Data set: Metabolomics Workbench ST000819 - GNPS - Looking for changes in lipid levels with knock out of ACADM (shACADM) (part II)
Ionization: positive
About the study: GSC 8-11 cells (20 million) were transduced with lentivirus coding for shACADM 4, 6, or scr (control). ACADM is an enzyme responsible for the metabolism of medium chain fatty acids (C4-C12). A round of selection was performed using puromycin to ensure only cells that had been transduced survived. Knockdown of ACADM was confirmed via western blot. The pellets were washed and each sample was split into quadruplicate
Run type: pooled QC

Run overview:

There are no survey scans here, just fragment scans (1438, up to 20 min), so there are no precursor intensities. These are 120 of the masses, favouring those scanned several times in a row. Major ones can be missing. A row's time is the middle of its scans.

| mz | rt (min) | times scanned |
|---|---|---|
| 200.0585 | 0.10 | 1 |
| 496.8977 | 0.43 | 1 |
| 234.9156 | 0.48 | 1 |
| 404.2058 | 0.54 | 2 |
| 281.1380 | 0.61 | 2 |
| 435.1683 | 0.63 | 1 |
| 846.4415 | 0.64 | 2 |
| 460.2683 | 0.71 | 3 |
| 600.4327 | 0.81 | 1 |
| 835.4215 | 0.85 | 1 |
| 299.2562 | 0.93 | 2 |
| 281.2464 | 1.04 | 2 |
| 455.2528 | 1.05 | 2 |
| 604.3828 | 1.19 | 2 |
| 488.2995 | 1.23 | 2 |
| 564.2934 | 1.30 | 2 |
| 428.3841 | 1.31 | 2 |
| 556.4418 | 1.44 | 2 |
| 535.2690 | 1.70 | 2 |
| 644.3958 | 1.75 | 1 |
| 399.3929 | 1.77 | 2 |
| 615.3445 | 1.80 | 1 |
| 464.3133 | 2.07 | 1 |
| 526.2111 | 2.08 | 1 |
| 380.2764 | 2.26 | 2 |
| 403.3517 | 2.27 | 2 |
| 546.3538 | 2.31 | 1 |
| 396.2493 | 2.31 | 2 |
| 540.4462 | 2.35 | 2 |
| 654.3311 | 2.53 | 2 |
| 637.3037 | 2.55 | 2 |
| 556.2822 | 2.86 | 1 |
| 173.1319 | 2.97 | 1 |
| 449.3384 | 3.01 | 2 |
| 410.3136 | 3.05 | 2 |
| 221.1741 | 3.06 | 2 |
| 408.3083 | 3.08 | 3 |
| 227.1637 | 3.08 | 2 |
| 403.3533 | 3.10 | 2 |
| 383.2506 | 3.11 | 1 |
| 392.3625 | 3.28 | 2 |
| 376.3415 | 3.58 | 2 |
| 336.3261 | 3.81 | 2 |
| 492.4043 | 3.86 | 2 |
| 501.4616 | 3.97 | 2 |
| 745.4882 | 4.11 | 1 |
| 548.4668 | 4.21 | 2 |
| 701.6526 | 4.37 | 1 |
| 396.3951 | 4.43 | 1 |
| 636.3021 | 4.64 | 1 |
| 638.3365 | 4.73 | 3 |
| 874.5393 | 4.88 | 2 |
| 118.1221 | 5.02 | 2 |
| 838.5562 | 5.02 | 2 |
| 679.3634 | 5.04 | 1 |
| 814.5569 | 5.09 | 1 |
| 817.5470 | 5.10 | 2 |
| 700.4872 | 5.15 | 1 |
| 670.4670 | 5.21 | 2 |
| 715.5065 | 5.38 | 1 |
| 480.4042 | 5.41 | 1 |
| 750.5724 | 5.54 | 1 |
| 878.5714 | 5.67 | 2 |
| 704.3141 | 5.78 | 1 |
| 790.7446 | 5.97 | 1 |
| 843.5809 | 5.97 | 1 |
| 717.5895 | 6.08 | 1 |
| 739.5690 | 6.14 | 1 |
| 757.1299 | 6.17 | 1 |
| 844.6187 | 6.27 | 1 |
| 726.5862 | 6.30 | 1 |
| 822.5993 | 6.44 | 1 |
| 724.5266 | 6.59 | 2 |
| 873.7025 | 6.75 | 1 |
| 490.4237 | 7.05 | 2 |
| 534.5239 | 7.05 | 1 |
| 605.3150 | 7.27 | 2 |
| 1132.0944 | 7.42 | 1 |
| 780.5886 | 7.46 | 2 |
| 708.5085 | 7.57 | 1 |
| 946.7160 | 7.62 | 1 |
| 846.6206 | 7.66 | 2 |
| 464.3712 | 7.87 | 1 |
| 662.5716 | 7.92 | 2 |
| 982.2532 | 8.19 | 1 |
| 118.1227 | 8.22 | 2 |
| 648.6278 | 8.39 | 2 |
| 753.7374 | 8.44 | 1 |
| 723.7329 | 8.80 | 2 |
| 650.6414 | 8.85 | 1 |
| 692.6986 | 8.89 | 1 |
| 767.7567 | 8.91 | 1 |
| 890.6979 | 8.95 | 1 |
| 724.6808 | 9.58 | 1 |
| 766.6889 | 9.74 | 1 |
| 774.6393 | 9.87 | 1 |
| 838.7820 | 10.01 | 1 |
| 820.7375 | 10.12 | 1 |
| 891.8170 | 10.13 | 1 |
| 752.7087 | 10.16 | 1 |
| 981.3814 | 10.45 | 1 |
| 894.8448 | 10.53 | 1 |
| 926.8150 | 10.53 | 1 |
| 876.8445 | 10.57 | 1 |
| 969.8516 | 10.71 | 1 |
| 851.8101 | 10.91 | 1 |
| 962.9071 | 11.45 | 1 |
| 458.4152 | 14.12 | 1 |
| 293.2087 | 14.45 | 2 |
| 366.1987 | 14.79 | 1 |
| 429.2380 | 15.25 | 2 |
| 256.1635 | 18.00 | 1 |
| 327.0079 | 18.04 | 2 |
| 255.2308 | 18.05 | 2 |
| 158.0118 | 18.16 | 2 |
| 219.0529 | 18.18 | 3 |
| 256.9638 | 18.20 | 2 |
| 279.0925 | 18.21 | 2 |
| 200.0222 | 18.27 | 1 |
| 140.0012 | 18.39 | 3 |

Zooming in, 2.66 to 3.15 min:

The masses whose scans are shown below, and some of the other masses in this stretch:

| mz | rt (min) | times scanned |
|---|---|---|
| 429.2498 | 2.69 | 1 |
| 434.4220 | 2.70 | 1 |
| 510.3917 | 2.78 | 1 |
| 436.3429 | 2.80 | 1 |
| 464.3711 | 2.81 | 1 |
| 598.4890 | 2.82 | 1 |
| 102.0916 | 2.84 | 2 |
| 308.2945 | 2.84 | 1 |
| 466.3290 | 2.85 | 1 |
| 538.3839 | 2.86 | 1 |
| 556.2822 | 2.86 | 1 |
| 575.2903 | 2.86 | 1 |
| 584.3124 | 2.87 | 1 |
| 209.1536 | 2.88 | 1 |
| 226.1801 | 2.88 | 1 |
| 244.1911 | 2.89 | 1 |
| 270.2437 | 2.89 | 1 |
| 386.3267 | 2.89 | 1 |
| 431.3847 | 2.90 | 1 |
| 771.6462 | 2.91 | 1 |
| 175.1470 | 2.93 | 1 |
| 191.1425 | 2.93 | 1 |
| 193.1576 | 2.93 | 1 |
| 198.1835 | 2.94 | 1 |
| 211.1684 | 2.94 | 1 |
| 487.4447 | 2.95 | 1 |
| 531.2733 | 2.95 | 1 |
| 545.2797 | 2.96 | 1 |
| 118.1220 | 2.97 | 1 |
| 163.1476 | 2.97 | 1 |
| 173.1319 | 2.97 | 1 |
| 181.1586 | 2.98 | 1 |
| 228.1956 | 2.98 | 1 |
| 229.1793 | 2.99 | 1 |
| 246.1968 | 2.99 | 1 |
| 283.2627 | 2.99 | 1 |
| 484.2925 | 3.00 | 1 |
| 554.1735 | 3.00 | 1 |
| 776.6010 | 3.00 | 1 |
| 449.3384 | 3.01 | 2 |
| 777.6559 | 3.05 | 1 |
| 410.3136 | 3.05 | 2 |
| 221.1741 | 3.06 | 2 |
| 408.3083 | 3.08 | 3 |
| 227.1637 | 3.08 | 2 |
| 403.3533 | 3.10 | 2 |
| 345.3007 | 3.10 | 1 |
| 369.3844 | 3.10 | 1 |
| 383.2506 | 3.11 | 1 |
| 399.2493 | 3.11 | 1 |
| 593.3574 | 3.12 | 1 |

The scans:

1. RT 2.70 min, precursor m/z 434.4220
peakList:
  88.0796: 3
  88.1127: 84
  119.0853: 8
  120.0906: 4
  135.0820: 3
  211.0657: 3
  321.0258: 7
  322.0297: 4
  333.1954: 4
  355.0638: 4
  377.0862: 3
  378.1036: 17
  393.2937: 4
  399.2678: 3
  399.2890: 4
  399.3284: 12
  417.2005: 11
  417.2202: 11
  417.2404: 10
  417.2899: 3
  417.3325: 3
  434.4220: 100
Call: By mass alone: 119.0853 C9H11+, 88.1127 C5H14N+.

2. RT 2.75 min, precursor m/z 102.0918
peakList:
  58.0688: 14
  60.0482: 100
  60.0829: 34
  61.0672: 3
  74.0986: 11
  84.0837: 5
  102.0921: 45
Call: Best ion formula, uncertain: C5H12NO+.

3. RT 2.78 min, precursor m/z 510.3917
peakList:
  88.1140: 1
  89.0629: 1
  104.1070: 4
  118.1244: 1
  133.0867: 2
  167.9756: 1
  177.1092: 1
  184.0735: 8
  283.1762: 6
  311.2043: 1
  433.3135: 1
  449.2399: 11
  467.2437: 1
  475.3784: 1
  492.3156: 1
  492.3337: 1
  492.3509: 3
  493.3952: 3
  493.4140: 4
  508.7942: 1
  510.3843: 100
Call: By mass alone: 133.0867 C6H13O3+, 104.1070 C5H14NO+. Possible markers: 133.0867 (polyethylene glycol unit), 104.1070 (choline).

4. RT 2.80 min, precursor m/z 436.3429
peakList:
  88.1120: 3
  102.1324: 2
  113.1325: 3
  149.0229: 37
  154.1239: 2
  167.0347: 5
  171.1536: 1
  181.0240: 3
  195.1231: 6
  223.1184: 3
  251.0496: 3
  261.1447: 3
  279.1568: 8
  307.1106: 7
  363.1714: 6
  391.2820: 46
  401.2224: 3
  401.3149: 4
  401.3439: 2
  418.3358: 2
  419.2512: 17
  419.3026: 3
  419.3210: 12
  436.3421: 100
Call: By mass alone: 113.1325 C8H17+, 88.1120 C5H14N+.

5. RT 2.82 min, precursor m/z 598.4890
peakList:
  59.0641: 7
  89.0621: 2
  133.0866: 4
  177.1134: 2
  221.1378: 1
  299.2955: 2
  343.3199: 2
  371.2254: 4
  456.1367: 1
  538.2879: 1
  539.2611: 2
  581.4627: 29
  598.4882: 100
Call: Formula candidates: C35H65N3NaO3+, score 0.11. Mass differences fit NH3 to 581.4627. By mass alone: 133.0866 C6H13O3+.

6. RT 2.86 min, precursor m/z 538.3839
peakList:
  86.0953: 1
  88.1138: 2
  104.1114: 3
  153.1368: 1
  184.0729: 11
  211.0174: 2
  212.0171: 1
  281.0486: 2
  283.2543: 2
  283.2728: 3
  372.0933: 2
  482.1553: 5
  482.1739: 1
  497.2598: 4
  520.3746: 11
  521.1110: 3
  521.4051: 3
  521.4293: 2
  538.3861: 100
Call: Tentatively the lipid LPC 19:0 (C27H56NO7P, [M+H]+).

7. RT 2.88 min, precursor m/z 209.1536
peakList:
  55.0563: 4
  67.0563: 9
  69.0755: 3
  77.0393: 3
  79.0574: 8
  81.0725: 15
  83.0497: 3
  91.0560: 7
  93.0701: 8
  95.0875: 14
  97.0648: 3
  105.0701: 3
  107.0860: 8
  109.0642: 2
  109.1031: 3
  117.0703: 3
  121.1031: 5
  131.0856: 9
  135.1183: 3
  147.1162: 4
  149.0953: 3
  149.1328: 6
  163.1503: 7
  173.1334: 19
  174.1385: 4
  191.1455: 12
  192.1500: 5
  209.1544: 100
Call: The ion is C13H21O2+. This scan alone may not settle the call.

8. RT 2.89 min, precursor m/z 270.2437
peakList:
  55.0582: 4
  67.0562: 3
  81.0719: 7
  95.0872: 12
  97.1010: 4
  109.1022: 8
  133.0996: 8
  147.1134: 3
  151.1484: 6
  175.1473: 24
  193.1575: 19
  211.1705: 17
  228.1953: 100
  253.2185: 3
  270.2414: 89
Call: Formula candidates: C16H32NO2+, score 0.50. Mass differences fit C3H9N to 211.1705. By mass alone: 151.1484 C11H19+, 109.1022 C8H13+.

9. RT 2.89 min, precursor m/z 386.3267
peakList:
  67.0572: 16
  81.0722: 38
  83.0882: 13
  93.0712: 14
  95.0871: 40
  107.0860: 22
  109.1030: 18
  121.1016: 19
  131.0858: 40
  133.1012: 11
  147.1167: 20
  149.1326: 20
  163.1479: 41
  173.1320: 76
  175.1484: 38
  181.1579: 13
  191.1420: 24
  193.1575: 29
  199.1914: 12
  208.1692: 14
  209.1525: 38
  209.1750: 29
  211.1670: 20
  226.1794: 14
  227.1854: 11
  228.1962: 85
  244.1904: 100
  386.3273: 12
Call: Best ion formula, uncertain: C22H44NO4+. This scan alone may not settle the call. (p = 0.56).
Annotated peaks:
107.0860 = C8H11+
121.1016 = C9H13+
131.0858 = C10H11+
133.1012 = C10H13+
147.1167 = C11H15+
149.1326 = C11H17+
163.1479 = C12H19+
173.1320 = C13H17+
175.1484 = C13H19+
181.1579 = C12H21O+
191.1420 = C13H19O+
208.1692 = C13H22NO+
209.1525 = C13H21O2+
226.1794 = C13H24NO2+ (loss of C9H20O2)
228.1962 = C13H26NO2+ (loss of C9H18O2)
244.1904 = C13H26NO3+ (loss of C9H18O)
386.3273 = C22H44NO4+ (precursor)

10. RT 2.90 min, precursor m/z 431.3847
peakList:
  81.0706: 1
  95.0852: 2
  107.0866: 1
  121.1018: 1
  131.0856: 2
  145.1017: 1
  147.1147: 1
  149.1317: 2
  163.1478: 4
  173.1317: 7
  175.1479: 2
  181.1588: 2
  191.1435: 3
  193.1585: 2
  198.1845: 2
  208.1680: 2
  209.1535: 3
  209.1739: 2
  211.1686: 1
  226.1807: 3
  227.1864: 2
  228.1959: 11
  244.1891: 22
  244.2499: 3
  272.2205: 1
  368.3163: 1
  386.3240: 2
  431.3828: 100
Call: By mass alone: 163.1478 C12H19+, 149.1317 C11H17+, 131.0856 C10H11+, 95.0852 C7H11+, 81.0706 C6H9+.

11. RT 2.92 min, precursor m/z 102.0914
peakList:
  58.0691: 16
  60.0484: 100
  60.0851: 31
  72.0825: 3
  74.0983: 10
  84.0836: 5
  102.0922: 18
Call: Best ion formula, uncertain: C5H12NO+.

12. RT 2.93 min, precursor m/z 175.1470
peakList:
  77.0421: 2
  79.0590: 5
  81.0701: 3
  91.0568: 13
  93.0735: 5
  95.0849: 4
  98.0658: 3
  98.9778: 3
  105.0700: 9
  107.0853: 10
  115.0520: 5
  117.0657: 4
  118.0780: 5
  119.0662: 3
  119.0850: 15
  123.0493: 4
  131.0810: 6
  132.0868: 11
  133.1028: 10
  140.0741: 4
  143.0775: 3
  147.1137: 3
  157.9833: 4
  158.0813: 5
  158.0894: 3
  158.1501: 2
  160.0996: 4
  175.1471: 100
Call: The ion is C13H19+. This scan alone may not settle the call.

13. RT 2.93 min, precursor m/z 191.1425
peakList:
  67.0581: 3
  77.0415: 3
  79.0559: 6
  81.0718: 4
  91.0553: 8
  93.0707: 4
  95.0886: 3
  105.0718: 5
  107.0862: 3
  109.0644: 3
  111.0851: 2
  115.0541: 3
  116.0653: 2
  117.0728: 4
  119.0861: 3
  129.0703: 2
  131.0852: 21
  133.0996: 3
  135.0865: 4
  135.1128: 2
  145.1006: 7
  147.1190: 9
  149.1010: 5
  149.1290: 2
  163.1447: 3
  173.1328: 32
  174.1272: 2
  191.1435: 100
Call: The ion is C13H19O+. This scan alone may not settle the call. (p = 0.98).
Annotated peaks:
93.0707 = C7H9+ (loss of C6H10O)
107.0862 = C8H11+ (loss of C5H8O)
109.0644 = C7H9O+ (loss of C6H10)
119.0861 = C9H11+ (loss of C4H8O)
129.0703 = C10H9+
131.0852 = C10H11+ (loss of C3H8O)
145.1006 = C11H13+ (loss of C2H6O)
173.1328 = C13H17+ (loss of H2O)
191.1435 = C13H19O+ (precursor)

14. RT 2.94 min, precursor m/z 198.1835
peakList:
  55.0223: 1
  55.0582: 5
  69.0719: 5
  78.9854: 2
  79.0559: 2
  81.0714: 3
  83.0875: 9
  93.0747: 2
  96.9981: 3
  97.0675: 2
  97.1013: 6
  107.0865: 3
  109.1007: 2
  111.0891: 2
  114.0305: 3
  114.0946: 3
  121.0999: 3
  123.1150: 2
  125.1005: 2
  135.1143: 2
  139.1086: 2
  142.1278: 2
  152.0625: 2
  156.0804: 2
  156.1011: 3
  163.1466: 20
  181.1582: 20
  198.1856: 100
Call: The ion is C12H24NO+. This scan alone may not settle the call.

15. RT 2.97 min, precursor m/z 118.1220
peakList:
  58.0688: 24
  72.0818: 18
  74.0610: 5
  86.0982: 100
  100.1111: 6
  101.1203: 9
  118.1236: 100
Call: Best ion formula, uncertain: C6H16NO+. This spectrum alone may not be enough to confirm it.

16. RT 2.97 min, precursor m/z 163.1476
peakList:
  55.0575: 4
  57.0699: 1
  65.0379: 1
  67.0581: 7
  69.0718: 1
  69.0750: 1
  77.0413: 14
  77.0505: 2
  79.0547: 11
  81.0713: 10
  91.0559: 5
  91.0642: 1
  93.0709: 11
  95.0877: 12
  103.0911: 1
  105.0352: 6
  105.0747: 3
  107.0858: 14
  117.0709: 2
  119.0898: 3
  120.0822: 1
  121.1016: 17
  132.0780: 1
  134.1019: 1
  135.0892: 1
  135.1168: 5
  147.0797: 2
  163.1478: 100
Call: The ion is C12H19+. This scan alone may not settle the call.

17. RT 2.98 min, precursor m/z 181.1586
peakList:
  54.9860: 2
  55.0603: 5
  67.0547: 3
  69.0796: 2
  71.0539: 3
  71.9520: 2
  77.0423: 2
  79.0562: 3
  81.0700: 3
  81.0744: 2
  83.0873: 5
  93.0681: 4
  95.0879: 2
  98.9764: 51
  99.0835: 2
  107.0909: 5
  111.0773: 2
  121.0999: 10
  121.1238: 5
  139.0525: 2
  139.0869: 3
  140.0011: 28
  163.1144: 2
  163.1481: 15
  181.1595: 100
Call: The ion is C12H21O+. Another ion of the same compound would help confirm this.

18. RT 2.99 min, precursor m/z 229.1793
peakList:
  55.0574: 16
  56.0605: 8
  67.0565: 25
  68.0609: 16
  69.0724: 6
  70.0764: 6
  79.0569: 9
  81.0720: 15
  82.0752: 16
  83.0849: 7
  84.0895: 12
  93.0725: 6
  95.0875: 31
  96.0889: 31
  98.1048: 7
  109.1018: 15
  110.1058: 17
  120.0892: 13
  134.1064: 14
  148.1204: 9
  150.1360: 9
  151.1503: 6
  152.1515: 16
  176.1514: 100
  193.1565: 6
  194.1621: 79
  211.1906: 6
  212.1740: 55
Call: The ion is C13H25O3+. Another ion of the same compound would help confirm this.

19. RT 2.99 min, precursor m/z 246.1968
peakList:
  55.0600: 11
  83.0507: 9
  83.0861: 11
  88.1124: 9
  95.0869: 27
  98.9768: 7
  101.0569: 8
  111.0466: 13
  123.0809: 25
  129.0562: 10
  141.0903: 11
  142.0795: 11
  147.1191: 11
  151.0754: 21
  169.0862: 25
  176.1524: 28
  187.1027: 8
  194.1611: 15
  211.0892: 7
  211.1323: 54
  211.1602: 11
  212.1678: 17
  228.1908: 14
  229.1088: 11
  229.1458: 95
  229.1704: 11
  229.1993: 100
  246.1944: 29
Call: Mass differences fit NH3 to 229.1704, H2O + NH3 to 211.1602. By mass alone: 88.1124 C5H14N+, 83.0861 C6H11+.

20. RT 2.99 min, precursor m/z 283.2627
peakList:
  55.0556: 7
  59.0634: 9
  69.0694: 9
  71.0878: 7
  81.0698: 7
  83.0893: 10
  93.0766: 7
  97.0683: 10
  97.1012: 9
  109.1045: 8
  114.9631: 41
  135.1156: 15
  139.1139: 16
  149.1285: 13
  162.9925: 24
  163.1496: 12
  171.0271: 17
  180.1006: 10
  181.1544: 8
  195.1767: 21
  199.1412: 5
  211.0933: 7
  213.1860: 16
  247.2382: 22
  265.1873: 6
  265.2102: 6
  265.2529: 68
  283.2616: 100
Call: The ion is C18H35O2+. This scan alone may not settle the call.

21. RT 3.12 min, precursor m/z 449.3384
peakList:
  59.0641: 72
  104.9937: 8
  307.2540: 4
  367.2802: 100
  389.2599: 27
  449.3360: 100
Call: Best ion formula, uncertain: C26H45N2O4+. Another ion of the same compound would help confirm this. Some main peaks are unassigned, so the spectrum may be mixed.

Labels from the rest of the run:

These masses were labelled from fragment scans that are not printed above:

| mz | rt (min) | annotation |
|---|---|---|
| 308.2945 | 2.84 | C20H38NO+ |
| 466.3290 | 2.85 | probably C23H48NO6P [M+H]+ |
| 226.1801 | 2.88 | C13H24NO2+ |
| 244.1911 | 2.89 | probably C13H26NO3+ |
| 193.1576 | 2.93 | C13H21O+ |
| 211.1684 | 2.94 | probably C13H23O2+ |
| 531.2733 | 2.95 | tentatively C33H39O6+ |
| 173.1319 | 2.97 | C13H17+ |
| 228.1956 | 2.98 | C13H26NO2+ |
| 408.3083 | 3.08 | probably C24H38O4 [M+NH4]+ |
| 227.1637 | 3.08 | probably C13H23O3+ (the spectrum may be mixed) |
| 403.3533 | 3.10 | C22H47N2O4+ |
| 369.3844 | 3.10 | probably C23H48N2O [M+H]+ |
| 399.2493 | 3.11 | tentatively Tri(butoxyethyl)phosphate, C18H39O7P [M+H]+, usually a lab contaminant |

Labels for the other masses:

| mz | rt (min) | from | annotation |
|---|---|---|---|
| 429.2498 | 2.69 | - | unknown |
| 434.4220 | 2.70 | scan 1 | unknown |
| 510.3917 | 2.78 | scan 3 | unknown |
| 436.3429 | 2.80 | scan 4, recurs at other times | unknown (perhaps background, or a peak's tail) |
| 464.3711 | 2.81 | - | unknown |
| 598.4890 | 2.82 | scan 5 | unknown |
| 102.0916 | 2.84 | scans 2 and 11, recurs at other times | tentatively C5H12NO+ (perhaps background, or a peak's tail) |
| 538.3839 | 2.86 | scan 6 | tentatively LPC 19:0, C27H56NO7P [M+H]+ |
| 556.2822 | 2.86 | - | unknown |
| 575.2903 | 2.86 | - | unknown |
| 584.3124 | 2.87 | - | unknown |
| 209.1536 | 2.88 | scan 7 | probably C13H21O2+ |
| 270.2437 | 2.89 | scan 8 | unknown |
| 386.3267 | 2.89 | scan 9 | tentatively C22H44NO4+ |
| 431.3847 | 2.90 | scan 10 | unknown |
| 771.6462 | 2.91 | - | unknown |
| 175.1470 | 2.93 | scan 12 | probably C13H19+ |
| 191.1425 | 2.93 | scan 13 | probably C13H19O+ |
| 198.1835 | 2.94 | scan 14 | probably C12H24NO+ |
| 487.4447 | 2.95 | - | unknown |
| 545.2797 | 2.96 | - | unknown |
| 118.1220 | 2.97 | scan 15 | tentatively C6H16NO+ |
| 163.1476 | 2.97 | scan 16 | probably C12H19+ |
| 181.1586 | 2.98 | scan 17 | probably C12H21O+ |
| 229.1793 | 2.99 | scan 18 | probably C13H25O3+ |
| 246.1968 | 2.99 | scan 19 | unknown |
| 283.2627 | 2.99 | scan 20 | probably C18H35O2+ |
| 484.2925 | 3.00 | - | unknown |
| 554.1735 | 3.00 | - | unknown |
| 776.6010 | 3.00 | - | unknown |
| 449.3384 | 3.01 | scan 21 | tentatively C26H45N2O4+ (the spectrum may be mixed) |
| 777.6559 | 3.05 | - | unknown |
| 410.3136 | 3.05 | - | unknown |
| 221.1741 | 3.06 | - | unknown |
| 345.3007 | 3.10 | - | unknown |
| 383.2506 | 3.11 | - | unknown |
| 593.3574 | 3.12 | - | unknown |